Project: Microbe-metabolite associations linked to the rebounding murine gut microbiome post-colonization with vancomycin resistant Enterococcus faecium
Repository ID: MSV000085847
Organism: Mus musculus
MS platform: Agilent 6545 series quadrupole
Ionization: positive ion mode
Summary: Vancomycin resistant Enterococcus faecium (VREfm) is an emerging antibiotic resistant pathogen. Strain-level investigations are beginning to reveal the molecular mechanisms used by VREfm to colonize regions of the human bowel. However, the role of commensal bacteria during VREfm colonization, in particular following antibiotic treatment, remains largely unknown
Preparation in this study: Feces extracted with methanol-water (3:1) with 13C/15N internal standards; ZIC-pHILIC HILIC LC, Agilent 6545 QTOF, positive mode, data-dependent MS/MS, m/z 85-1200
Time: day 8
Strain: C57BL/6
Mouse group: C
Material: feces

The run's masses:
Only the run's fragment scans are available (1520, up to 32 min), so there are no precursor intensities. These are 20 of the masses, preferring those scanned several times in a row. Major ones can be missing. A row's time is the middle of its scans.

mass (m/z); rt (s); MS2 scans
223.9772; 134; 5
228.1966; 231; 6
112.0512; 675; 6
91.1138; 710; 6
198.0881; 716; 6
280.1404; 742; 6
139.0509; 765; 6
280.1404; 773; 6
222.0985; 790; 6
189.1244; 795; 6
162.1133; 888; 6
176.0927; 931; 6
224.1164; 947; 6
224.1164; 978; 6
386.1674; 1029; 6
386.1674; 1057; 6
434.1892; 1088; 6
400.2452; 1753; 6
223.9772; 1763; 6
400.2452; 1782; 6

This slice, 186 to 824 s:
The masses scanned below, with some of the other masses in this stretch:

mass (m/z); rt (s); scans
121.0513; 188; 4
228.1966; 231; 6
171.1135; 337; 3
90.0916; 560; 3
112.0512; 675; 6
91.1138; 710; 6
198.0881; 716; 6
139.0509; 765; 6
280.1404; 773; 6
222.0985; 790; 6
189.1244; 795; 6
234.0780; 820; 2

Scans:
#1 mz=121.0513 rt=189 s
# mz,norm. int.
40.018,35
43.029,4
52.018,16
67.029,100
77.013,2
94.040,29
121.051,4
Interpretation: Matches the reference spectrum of Purine. Formula C5H4N4, ion [M+H]+, structure c1ncc2nc[nH]c2n1. Class: Organoheterocyclic compounds > Imidazopyrimidines.
Fragment ions:
  121.051 = C5H5N4+ precursor
  94.040 = C4H4N3+ (loss of HCN)
  67.029 = C3H3N2+ (loss of C2H2N2)
  52.018 = C3H2N+ (loss of C2H3N3)
  40.018 = C2H2N+ (loss of C3H3N3)

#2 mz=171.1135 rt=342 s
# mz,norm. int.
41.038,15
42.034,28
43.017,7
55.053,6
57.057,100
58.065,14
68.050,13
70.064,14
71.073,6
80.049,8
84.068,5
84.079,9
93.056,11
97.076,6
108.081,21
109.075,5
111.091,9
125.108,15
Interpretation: C8H15N2O2+; most likely C8H14N2O2 as [M+H]+. No structure assigned. Estimated probability 0.95.
Fragment ions:
  125.108 = C7H13N2+ (loss of CH2O2)
  111.091 = C6H11N2+ (loss of C2H4O2)
  109.075 = C6H9N2+ (loss of C2H6O2)
  108.081 = C7H10N+ (loss of CH5NO2)
  97.076 = C5H9N2+ (loss of C3H6O2)
  93.056 = C6H7N+•
  80.049 = C5H6N+ (loss of C3H9NO2)
  70.064 = C4H8N+ (loss of C4H7NO2)
  68.050 = C4H6N+ (loss of C4H9NO2)
  58.065 = C3H8N+ (loss of C5H7NO2)
  42.034 = C2H4N+ (loss of C6H11NO2)
  41.038 = C3H5+ (loss of C5H10N2O2)

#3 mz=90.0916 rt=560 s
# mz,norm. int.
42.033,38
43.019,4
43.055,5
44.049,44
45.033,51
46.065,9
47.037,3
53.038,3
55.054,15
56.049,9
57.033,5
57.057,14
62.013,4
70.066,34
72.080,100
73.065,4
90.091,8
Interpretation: Ion formula C4H12NO+; adduct and structure open. Estimated probability 1.00.
Fragment ions:
  90.091 = C4H12NO+ precursor
  72.080 = C4H10N+ (loss of H2O)
  56.049 = C3H6N+
  55.054 = C4H7+ (loss of H2O + NH3)
  46.065 = C2H8N+ (loss of C2H4O)
  45.033 = C2H5O+ (loss of C2H7N)
  44.049 = C2H6N+ (loss of C2H6O)
  43.055 = C3H7+ (loss of CH5NO)
  42.033 = C2H4N+

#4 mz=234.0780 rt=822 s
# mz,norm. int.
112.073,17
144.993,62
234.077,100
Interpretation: C7H17NNaO4S+; most likely C7H17NO4S as [M+Na]+. No structure assigned. Estimated probability 0.99. Likely class: Organic sulfonic acids and derivatives.
Ranked candidates for C7H17NO4S [M+Na]+:
  0.23 C[N+](C)(CCO)CCCS(=O)(=O)[O-]
  0.77 other
Fragment ions:
  234.077 = C7H17NNaO4S+ precursor
  144.993 = C3H6NaO3S+ (loss of C4H11NO)
  112.073 = C4H11NNaO+ (loss of C3H6O3S)

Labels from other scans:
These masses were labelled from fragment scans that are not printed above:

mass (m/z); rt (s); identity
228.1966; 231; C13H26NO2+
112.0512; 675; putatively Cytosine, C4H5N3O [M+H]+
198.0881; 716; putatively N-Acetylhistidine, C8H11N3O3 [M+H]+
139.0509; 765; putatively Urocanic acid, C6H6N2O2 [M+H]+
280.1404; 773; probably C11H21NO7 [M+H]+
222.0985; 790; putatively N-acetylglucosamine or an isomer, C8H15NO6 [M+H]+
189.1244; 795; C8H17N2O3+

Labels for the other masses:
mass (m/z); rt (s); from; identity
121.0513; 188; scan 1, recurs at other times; putatively Purine, C5H4N4 [M+H]+ (perhaps background, or a peak's tail)
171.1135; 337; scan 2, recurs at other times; probably C8H14N2O2 [M+H]+ (perhaps background, or a peak's tail)
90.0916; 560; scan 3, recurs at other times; C4H12NO+ (perhaps background, or a peak's tail)
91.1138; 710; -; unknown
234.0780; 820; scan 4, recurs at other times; probably C7H17NO4S [M+Na]+ (perhaps background, or a peak's tail)